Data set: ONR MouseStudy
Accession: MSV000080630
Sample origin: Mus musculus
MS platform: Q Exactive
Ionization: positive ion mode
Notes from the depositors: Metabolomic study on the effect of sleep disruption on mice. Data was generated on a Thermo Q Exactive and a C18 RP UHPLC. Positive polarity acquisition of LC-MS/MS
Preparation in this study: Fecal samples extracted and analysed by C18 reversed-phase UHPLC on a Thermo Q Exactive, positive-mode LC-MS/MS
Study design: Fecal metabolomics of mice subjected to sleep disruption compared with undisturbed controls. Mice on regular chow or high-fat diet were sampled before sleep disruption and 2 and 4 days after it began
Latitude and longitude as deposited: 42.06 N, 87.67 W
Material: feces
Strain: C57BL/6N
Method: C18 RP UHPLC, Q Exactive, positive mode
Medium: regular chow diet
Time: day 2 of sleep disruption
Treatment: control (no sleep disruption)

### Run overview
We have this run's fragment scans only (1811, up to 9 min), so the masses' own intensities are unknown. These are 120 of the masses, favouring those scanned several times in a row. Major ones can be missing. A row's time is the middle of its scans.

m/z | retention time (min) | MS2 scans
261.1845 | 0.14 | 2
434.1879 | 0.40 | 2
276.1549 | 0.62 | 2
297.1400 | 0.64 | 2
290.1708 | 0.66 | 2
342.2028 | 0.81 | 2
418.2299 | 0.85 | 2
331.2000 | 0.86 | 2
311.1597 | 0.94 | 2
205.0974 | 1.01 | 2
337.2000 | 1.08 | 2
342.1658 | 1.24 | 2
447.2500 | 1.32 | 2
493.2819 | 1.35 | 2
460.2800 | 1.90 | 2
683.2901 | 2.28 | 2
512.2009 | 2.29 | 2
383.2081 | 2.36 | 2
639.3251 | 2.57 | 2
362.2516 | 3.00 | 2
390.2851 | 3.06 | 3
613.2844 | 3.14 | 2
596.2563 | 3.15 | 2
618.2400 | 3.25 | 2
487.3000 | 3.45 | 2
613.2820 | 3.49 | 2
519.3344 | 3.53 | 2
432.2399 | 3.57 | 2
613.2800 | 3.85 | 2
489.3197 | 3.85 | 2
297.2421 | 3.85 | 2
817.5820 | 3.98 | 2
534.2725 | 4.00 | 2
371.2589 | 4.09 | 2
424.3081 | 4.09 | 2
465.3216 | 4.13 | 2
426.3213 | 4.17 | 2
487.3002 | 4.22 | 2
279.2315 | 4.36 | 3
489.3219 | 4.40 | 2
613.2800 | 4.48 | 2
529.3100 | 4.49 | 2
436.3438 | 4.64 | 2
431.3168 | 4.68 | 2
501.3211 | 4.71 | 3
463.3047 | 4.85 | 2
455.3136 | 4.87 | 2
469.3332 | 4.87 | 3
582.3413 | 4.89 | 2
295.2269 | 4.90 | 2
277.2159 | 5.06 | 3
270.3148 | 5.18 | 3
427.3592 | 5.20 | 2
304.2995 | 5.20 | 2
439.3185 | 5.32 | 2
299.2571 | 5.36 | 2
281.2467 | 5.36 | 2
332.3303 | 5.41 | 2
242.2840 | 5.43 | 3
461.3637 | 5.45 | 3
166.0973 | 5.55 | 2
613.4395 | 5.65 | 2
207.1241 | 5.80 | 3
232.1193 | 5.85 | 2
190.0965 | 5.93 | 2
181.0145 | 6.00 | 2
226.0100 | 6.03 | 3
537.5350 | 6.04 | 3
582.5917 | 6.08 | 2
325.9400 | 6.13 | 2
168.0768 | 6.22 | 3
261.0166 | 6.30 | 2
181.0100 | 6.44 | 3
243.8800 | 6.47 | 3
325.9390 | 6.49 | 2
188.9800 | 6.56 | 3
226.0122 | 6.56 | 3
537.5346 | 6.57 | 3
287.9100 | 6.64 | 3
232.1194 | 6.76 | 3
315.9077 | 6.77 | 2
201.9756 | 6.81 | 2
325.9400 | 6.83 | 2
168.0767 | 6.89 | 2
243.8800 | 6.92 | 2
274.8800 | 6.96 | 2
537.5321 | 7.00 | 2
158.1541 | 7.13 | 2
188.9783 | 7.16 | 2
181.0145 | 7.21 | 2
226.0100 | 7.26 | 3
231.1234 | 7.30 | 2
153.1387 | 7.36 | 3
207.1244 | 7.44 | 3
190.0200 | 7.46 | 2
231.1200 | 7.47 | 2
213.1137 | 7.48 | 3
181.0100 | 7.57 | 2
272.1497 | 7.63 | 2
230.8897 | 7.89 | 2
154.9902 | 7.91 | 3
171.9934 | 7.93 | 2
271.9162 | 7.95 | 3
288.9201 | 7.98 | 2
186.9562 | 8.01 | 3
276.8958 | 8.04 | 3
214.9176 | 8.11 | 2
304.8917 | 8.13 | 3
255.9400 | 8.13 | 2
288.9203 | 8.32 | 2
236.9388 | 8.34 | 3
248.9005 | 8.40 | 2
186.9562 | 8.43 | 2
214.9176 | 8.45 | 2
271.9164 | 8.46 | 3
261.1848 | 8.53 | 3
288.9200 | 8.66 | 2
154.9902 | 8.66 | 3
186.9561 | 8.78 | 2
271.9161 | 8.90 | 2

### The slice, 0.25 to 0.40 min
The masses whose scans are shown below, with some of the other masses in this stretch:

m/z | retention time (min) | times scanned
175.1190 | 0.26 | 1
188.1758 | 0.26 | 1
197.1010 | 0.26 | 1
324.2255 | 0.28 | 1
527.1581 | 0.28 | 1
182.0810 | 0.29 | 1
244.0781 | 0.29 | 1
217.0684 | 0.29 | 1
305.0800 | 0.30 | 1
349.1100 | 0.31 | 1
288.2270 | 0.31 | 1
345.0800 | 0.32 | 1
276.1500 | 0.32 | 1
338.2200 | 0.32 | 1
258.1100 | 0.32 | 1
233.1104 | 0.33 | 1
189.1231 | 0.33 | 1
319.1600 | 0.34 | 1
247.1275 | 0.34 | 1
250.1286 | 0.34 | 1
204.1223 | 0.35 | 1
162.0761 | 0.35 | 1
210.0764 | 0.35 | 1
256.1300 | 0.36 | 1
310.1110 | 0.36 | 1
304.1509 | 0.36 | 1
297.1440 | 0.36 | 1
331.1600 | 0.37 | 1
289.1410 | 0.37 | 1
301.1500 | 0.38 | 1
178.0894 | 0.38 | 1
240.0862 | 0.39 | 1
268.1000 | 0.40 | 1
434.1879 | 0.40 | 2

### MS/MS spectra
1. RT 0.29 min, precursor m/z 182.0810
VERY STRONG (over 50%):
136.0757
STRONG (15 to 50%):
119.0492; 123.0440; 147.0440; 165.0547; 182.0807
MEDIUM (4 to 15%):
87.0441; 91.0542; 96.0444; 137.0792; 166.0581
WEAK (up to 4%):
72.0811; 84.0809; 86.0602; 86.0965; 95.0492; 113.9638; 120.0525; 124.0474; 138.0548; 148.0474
Tyrosine, C9H11NO3, [M+H]+, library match (level 2). SMILES NC(Cc1ccc(O)cc1)C(=O)O.
Peak formulas, by exact mass:
  91.0542 C7H7+ (C2H5NO3 lost)
  95.0492 C6H7O+ (C3H5NO2 lost)
  119.0492 C8H7O+ (CH5NO2 lost)
  123.0440 C7H7O2+ (C2H5NO lost)
  136.0757 C8H10NO+ (CH2O2 lost)
  147.0440 C9H7O2+ (H2O + NH3 lost)
  165.0547 C9H9O3+ (NH3 lost)
  182.0807 precursor

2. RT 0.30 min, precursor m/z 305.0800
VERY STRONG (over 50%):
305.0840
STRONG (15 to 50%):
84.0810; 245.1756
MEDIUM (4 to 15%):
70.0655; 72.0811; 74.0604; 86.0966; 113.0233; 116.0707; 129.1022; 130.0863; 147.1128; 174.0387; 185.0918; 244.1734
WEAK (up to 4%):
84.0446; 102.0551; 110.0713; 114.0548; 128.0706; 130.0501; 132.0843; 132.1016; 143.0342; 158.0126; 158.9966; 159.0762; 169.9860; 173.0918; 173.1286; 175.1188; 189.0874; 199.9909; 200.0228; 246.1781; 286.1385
Low-mass fragments fit 159.0762 C6H11N2O3+, 130.0501 C5H8NO3+, 116.0707 C5H10NO2+, 114.0548 C5H8NO2+, 113.0233 C5H5O3+, 102.0551 C4H8NO2+, 86.0966 C5H12N+, 84.0810 C5H10N+, 84.0446 C4H6NO+, 74.0604 C3H8NO+, 72.0811 C4H10N+, 70.0655 C4H8N+. Formula: undetermined. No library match.

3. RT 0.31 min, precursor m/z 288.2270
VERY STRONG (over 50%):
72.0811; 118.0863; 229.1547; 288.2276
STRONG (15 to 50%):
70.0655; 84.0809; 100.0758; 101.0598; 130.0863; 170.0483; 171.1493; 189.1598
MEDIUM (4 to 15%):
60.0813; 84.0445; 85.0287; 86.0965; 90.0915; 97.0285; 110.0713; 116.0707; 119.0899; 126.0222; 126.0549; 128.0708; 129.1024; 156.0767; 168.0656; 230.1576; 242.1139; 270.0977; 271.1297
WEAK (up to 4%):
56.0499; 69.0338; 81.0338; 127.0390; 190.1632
Mass differences fit C3H9N to 229.1547. Low-mass fragments fit 118.0863 C5H12NO2+, 116.0707 C5H10NO2+, 90.0915 C4H12NO+, 86.0965 C5H12N+, 85.0287 C4H5O2+, 84.0809 C5H10N+, 84.0445 C4H6NO+, 72.0811 C4H10N+, 70.0655 C4H8N+, 60.0813 C3H10N+, 56.0499 C3H6N+. Formula candidates: C14H30N3O3+ 0.23. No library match.

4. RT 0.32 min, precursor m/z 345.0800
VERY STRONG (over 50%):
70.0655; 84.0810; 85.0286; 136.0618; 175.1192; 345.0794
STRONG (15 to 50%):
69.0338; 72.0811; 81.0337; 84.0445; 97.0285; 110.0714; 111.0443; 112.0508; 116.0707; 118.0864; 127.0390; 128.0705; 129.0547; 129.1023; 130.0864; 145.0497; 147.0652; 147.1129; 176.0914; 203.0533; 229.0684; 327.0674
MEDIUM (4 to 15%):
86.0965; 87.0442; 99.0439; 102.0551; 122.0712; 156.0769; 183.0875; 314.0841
Low-mass fragments fit 118.0864 C5H12NO2+, 116.0707 C5H10NO2+, 102.0551 C4H8NO2+, 87.0442 C4H7O2+, 86.0965 C5H12N+, 85.0286 C4H5O2+, 84.0810 C5H10N+, 84.0445 C4H6NO+, 72.0811 C4H10N+, 70.0655 C4H8N+. Formula candidates: C11H19N2NaO7P+ 0.19. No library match.

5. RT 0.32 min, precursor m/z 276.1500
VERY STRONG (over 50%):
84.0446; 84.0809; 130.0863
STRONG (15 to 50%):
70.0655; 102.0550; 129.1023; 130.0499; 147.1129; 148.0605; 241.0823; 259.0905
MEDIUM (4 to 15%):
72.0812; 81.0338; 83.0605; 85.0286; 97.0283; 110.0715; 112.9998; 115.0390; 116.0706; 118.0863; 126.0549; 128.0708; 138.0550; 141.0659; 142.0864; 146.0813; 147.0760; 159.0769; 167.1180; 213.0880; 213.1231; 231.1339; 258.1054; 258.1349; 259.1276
Low-mass fragments fit 84.0809 C5H10N+, 83.0605 C4H7N2+, 72.0812 C4H10N+, 70.0655 C4H8N+. Formula: undetermined. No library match.

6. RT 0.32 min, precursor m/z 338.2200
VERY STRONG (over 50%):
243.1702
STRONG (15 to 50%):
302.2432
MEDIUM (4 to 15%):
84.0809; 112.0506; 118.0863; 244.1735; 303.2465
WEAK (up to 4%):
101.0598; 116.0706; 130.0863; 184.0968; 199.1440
Mass differences fit HCl to 302.2432. Low-mass fragments fit 118.0863 C5H12NO2+. Formula: undetermined. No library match.

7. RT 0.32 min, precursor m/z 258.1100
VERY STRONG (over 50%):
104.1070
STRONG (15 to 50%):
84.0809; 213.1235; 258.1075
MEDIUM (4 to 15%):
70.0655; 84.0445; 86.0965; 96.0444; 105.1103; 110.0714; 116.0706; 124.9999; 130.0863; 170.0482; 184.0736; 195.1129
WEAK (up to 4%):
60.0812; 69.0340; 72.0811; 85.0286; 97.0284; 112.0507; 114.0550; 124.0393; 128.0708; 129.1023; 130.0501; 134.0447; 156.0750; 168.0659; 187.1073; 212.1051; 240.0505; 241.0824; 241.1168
Low-mass fragments fit 104.1070 C5H14NO+, 86.0965 C5H12N+, 84.0809 C5H10N+, 84.0445 C4H6NO+, 70.0655 C4H8N+. Formula: undetermined. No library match.

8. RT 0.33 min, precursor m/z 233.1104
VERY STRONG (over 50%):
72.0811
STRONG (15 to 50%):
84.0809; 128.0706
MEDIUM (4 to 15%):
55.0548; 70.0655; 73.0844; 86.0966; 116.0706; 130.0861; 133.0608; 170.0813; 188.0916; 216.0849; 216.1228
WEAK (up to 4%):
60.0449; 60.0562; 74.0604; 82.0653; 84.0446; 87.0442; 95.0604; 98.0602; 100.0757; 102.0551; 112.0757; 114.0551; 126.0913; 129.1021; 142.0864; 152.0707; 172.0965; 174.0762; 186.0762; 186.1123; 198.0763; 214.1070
Formula candidates: C13H17N2S+ 0.69. The first would be C13H16N2S as [M+H]+. Under C13H17N2S+: fragments: 216.0849 C13H14NS+, 86.0966 C5H12N+, 84.0809 C5H10N+, 72.0811 C4H10N+, 70.0655 C4H8N+, 55.0548 C4H7+. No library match.

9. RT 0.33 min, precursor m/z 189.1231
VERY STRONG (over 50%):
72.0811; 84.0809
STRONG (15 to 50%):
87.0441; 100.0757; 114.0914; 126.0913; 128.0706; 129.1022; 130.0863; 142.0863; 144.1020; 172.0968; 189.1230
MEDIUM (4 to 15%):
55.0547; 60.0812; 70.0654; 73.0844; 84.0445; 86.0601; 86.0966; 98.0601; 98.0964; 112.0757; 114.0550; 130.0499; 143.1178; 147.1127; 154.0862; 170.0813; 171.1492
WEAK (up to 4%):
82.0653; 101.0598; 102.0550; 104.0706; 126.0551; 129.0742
C8H17N2O3+; most likely C8H16N2O3 as [M+H]+. No structure assigned.
Ranked candidates for C8H16N2O3 [M+H]+:
  N-alpha-acetyllysine, CC(=O)NC(CCCCN)C(=O)O, p=0.11
  none of these, p=0.89
Peak formulas, by exact mass:
  55.0547 C4H7+ (C4H10N2O3 lost)
  60.0812 C3H10N+ (C5H7NO3 lost)
  70.0654 C4H8N+ (C4H9NO3 lost)
  72.0811 C4H10N+ (C4H7NO3 lost)
  84.0445 C4H6NO+ (C4H11NO2 lost)
  84.0809 C5H10N+ (C3H7NO3 lost)
  86.0601 C4H8NO+ (C4H9NO2 lost)
  86.0966 C5H12N+ (C3H5NO3 lost)
  87.0441 C4H7O2+ (C4H10N2O lost)
  98.0601 C5H8NO+ (C3H9NO2 lost)
  98.0964 C6H12N+ (C2H5NO3 lost)
  100.0757 C5H10NO+ (C3H7NO2 lost)
  112.0757 C6H10NO+ (C2H7NO2 lost)
  114.0550 C5H8NO2+ (C3H9NO lost)
  114.0914 C6H12NO+ (C2H5NO2 lost)
  126.0913 C7H12NO+ (CH5NO2 lost)
  128.0706 C6H10NO2+ (C2H7NO lost)
  129.1022 C6H13N2O+ (C2H4O2 lost)
  130.0499 C5H8NO3+ (C3H9N lost)
  130.0863 C6H12NO2+ (C2H5NO lost)
  142.0863 C7H12NO2+ (CH5NO lost)
  143.1178 C7H15N2O+ (CH2O2 lost)
  144.1020 C7H14NO2+ (CH3NO lost)
  147.1127 C6H15N2O2+ (C2H2O lost)
  154.0862 C8H12NO2+ (H2O + NH3 lost)
  172.0968 C8H14NO3+ (NH3 lost)
  189.1230 precursor

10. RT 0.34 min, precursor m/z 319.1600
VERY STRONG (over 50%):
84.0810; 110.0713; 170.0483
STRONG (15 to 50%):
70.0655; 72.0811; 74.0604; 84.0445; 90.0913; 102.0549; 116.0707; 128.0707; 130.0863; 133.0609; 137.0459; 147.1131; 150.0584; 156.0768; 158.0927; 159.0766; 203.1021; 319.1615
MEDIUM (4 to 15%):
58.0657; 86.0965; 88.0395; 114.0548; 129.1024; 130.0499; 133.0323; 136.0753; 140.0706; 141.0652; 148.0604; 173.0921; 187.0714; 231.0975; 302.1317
Best ion formula, uncertain: C12H23N4O6+. This scan alone may not settle the call.
Peak formulas, by exact mass:
  58.0657 C3H8N+
  70.0655 C4H8N+
  72.0811 C4H10N+
  74.0604 C3H8NO+
  84.0445 C4H6NO+
  84.0810 C5H10N+
  86.0965 C5H12N+
  88.0395 C3H6NO2+
  90.0913 C4H12NO+
  102.0549 C4H8NO2+
  110.0713 C5H8N3+
  114.0548 C5H8NO2+
  116.0707 C5H10NO2+
  128.0707 C6H10NO2+ (C6H13N3O4 lost)
  129.1024 C6H13N2O+ (C6H10N2O5 lost)
  130.0499 C5H8NO3+ (C7H15N3O3 lost)
  130.0863 C6H12NO2+ (C6H11N3O4 lost)
  133.0609 C4H9N2O3+ (C8H14N2O3 lost)
  136.0753 C8H10NO+ (C4H13N3O5 lost)
  137.0459 C5H5N4O+
  140.0706 C7H10NO2+ (C5H13N3O4 lost)
  141.0652 C6H9N2O2+ (C6H14N2O4 lost)
  147.1131 C6H15N2O2+ (C6H8N2O4 lost)
  148.0604 C5H10NO4+ (C7H13N3O2 lost)
  156.0768 C6H10N3O2+ (C6H13NO4 lost)
  158.0927 C6H12N3O2+ (C6H11NO4 lost)
  159.0766 C6H11N2O3+ (C6H12N2O3 lost)
  170.0483 C10H6N2O+•
  173.0921 C7H13N2O3+ (C5H10N2O3 lost)
  187.0714 C7H11N2O4+ (C5H12N2O2 lost)
  203.1021 C8H15N2O4+ (C4H8N2O2 lost)
  231.0975 C9H15N2O5+ (C3H8N2O lost)
  319.1615 precursor

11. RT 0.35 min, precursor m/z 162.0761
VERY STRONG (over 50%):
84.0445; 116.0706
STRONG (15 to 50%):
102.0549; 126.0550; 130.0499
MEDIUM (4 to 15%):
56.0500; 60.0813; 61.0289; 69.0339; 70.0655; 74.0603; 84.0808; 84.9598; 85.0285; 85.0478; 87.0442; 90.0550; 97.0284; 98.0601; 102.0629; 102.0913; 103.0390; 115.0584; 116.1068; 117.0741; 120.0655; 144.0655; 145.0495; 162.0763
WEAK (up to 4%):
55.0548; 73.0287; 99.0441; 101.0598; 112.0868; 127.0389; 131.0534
Likely Glutamic acid gamma methyl ester, COC(=O)CCC(N)C(=O)O (C6H11NO4, [M+H]+).
Ranked candidates for C6H11NO4 [M+H]+:
  Glutamic acid gamma methyl ester, COC(=O)CCC(N)C(=O)O, p=0.82
  none of these, p=0.18
Peak formulas, by exact mass:
  56.0500 C3H6N+ (C3H6O4 lost)
  60.0813 C3H10N+ (C3H2O4 lost)
  61.0289 C2H5O2+ (C4H7NO2 lost)
  69.0339 C4H5O+ (C2H7NO3 lost)
  70.0655 C4H8N+ (C2H4O4 lost)
  74.0603 C3H8NO+ (C3H4O3 lost)
  84.0445 C4H6NO+ (C2H6O3 lost)
  84.0808 C5H10N+ (CH2O4 lost)
  85.0285 C4H5O2+ (C2H7NO2 lost)
  87.0442 C4H7O2+ (C2H5NO2 lost)
  90.0550 C3H8NO2+ (C3H4O2 lost)
  97.0284 C5H5O2+
  98.0601 C5H8NO+ (CH2O2 + H2O lost)
  102.0549 C4H8NO2+ (C2H4O2 lost)
  103.0390 C4H7O3+ (C2H5NO lost)
  116.0706 C5H10NO2+ (CH2O2 lost)
  120.0655 C4H10NO3+ (C2H2O lost)
  126.0550 C6H8NO2+ (2 H2O lost)
  130.0499 C5H8NO3+ (CH4O lost)
  144.0655 C6H10NO3+ (H2O lost)
  145.0495 C6H9O4+ (NH3 lost)
  162.0763 precursor

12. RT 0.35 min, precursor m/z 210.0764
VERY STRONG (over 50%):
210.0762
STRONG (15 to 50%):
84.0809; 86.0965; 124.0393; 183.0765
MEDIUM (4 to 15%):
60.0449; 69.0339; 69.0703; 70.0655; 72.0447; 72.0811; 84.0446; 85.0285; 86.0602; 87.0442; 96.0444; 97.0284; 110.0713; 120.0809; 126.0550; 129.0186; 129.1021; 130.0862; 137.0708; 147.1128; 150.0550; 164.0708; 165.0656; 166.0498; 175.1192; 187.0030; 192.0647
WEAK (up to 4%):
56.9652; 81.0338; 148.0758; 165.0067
Ion formula C10H12NO4+; adduct and structure open.
Peak formulas, by exact mass:
  60.0449 C2H6NO+ (C8H6O3 lost)
  69.0339 C4H5O+ (C6H7NO3 lost)
  69.0703 C5H9+ (C5H3NO4 lost)
  70.0655 C4H8N+ (C6H4O4 lost)
  72.0447 C3H6NO+ (C7H6O3 lost)
  81.0338 C5H5O+ (C5H7NO3 lost)
  84.0446 C4H6NO+ (C6H6O3 lost)
  85.0285 C4H5O2+ (C6H7NO2 lost)
  86.0602 C4H8NO+ (C6H4O3 lost)
  87.0442 C4H7O2+ (C6H5NO2 lost)
  96.0444 C5H6NO+ (C5H6O3 lost)
  97.0284 C5H5O2+ (C5H7NO2 lost)
  120.0809 C8H10N+ (C2H2O4 lost)
  124.0393 C6H6NO2+ (C4H6O2 lost)
  126.0550 C6H8NO2+ (C4H4O2 lost)
  129.0186 C5H5O4+ (C5H7N lost)
  148.0758 C9H10NO+ (CH2O3 lost)
  150.0550 C8H8NO2+ (C2H4O2 lost)
  164.0708 C9H10NO2+ (CH2O2 lost)
  166.0498 C8H8NO3+ (C2H4O lost)
  192.0647 C10H10NO3+ (H2O lost)
  210.0762 precursor

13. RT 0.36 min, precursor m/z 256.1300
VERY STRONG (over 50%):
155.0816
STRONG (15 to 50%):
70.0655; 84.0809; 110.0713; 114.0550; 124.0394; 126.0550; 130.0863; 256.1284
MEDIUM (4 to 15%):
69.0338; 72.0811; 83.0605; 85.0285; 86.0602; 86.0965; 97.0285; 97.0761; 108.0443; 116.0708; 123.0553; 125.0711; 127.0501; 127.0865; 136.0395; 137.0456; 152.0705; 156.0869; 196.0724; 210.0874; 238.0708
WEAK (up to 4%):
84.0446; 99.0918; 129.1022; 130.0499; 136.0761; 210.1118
Mass differences fit C6H10O4 to 110.0713. Formula candidates: C11H18N3O4+ 0.77. The first would be C11H17N3O4 as [M+H]+. Under C11H18N3O4+: assigned product ions: 210.0874 C9H12N3O3+, 196.0724 C8H10N3O3+, 155.0816 C7H11N2O2+, 152.0705 C8H10NO2+, 136.0395 C7H6NO2+, 130.0863 C6H12NO2+, 127.0865 C6H11N2O+, 127.0501 C5H7N2O2+, 126.0550 C6H8NO2+, 125.0711 C6H9N2O+, 124.0394 C6H6NO2+, 123.0553 C6H7N2O+, 116.0708 C5H10NO2+, 114.0550 C5H8NO2+, 110.0713 C5H8N3+, 108.0443 C6H6NO+, 97.0761 C5H9N2+, 97.0285 C5H5O2+, 86.0965 C5H12N+, 86.0602 C4H8NO+, 85.0285 C4H5O2+, 84.0809 C5H10N+, 83.0605 C4H7N2+, 72.0811 C4H10N+, 70.0655 C4H8N+, 69.0338 C4H5O+. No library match.

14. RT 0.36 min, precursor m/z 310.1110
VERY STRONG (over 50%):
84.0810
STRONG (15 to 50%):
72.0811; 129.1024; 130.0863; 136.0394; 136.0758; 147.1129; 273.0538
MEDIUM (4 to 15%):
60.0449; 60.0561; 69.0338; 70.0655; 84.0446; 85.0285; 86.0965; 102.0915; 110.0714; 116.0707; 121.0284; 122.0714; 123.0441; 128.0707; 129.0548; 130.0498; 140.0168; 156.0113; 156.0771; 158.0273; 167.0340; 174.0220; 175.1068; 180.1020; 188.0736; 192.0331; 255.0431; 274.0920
Best ion formula, uncertain: C11H20NO9+. This scan alone may not settle the call.
Ranked candidates for C11H19NO9 [M+H]+:
  N-acetylneuraminate, CC(=O)NC1C(O)CC(O)(C(=O)O)OC1C(O)C(O)CO, p=0.11
  Aceneuramic acid, CC(=O)NC(C(O)CC(=O)C(=O)O)C(O)C(O)C(O)CO, p=0.10
  CC(=O)NC1C(C(=O)O)OC(C(O)C(O)CO)C(O)C1O, p=0.04
  CC(=O)NC(C(O)C(O)CO)C1OC(O)(C(=O)O)CC1O, p=0.03
  CC(=O)NC1C(O)CC2(OC1C(O)C(O)CO)OC2(O)O, p=0.03
  none of these, p=0.69
Peak formulas, by exact mass:
  60.0449 C2H6NO+
  69.0338 C4H5O+
  70.0655 C4H8N+
  72.0811 C4H10N+
  84.0446 C4H6NO+
  84.0810 C5H10N+
  85.0285 C4H5O2+
  86.0965 C5H12N+
  102.0915 C5H12NO+
  116.0707 C5H10NO2+ (C6H10O7 lost)
  121.0284 C7H5O2+
  123.0441 C7H7O2+
  128.0707 C6H10NO2+ (C5H10O7 lost)
  129.0548 C6H9O3+ (C5H11NO6 lost)
  130.0498 C5H8NO3+ (C6H12O6 lost)
  130.0863 C6H12NO2+ (C5H8O7 lost)
  136.0394 C7H6NO2+
  136.0758 C8H10NO+
  167.0340 C8H7O4+
  180.1020 C10H14NO2+
  274.0920 C11H16NO7+ (2 H2O lost)

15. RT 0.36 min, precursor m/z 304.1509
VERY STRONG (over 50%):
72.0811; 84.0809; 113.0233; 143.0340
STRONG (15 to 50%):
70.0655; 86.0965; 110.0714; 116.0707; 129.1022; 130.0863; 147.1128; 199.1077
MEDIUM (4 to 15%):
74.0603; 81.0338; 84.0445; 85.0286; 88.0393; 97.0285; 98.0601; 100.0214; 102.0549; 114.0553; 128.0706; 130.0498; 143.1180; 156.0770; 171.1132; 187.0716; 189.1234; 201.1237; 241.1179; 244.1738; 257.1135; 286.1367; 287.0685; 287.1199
C12H22N3O6+; most likely C12H21N3O6 as [M+H]+. No structure assigned.
Peak formulas, by exact mass:
  70.0655 C4H8N+
  72.0811 C4H10N+
  74.0603 C3H8NO+
  81.0338 C5H5O+
  84.0445 C4H6NO+
  84.0809 C5H10N+
  85.0286 C4H5O2+
  86.0965 C5H12N+
  88.0393 C3H6NO2+
  97.0285 C5H5O2+
  98.0601 C5H8NO+
  102.0549 C4H8NO2+
  110.0714 C5H8N3+ (C7H14O6 lost)
  113.0233 C5H5O3+ (C7H17N3O3 lost)
  114.0553 C5H8NO2+ (C7H14N2O4 lost)
  116.0707 C5H10NO2+ (C7H12N2O4 lost)
  128.0706 C6H10NO2+ (C6H12N2O4 lost)
  129.1022 C6H13N2O+ (C6H9NO5 lost)
  130.0498 C5H8NO3+ (C7H14N2O3 lost)
  130.0863 C6H12NO2+ (C6H10N2O4 lost)
  143.0340 C6H7O4+ (C6H15N3O2 lost)
  143.1180 C7H15N2O+ (C5H7NO5 lost)
  147.1128 C6H15N2O2+ (C6H7NO4 lost)
  156.0770 C6H10N3O2+ (C6H12O4 lost)
  171.1132 C8H15N2O2+ (C4H7NO4 lost)
  187.0716 C7H11N2O4+ (C5H11NO2 lost)
  189.1234 C8H17N2O3+ (C4H5NO3 lost)
  199.1077 C9H15N2O3+ (C3H7NO3 lost)
  201.1237 C9H17N2O3+ (C3H5NO3 lost)
  241.1179 C11H17N2O4+ (CH5NO2 lost)
  257.1135 C11H17N2O5+ (CH5NO lost)

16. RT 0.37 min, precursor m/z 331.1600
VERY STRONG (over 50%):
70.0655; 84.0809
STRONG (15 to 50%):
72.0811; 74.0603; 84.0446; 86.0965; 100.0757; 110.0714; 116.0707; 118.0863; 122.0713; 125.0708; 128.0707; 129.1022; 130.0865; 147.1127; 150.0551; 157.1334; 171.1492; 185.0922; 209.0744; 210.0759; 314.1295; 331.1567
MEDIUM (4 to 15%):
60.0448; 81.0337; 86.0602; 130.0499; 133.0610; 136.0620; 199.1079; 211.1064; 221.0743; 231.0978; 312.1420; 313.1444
C13H23N4O6+; most likely C13H22N4O6 as [M+H]+. No structure assigned.
Peak formulas, by exact mass:
  60.0448 C2H6NO+
  70.0655 C4H8N+
  72.0811 C4H10N+
  74.0603 C3H8NO+
  81.0337 C5H5O+
  84.0446 C4H6NO+
  84.0809 C5H10N+
  86.0602 C4H8NO+
  86.0965 C5H12N+
  100.0757 C5H10NO+
  110.0714 C5H8N3+
  116.0707 C5H10NO2+
  118.0863 C5H12NO2+
  122.0713 C6H8N3+
  125.0708 C6H9N2O+
  128.0707 C6H10NO2+
  129.1022 C6H13N2O+
  130.0499 C5H8NO3+
  130.0865 C6H12NO2+
  133.0610 C4H9N2O3+ (C9H14N2O3 lost)
  147.1127 C6H15N2O2+ (C7H8N2O4 lost)
  150.0551 C8H8NO2+ (C5H15N3O4 lost)
  157.1334 C8H17N2O+ (C5H6N2O5 lost)
  171.1492 C9H19N2O+ (C4H4N2O5 lost)
  185.0922 C8H13N2O3+ (C5H10N2O3 lost)
  199.1079 C9H15N2O3+ (C4H8N2O3 lost)
  210.0759 C10H12NO4+ (C3H11N3O2 lost)
  211.1064 C10H15N2O3+ (C3H8N2O3 lost)
  231.0978 C9H15N2O5+ (C4H8N2O lost)
  312.1420 C13H20N4O5+•

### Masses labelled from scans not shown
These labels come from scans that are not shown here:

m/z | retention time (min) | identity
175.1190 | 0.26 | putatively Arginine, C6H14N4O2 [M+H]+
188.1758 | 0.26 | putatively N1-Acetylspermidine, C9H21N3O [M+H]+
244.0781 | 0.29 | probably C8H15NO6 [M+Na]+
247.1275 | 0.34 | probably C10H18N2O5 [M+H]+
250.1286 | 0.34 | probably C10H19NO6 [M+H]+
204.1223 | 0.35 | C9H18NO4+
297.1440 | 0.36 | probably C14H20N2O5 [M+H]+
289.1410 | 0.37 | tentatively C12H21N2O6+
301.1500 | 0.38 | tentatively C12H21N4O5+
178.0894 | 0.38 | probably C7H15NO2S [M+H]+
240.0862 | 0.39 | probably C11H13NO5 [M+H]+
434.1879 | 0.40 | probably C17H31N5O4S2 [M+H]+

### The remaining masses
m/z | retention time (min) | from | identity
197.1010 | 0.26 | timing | probably [M+Na]+ of the molecule that gives 175.1190 (putatively Arginine)
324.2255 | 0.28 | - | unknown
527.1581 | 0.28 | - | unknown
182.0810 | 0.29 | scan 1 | putatively Tyrosine, C9H11NO3 [M+H]+
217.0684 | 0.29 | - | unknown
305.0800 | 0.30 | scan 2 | unknown
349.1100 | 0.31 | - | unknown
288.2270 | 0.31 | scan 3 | unknown
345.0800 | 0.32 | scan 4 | unknown
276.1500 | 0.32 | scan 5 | unknown
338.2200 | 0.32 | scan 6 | unknown
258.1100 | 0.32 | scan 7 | unknown
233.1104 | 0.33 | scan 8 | unknown
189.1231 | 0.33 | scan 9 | probably C8H16N2O3 [M+H]+
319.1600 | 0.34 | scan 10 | tentatively C12H23N4O6+
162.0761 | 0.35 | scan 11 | likely Glutamic acid gamma methyl ester, C6H11NO4 [M+H]+
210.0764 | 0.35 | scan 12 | C10H12NO4+
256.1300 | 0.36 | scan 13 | unknown
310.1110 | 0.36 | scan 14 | tentatively C11H20NO9+
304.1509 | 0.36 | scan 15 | probably C12H21N3O6 [M+H]+
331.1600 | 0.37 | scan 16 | probably C13H22N4O6 [M+H]+
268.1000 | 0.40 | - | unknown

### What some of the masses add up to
- At 0.26 min, 2 masses probably come from one molecule, putatively Arginine (C6H14N4O2): 175.1190 [M+H]+ and 197.1010 [M+Na]+.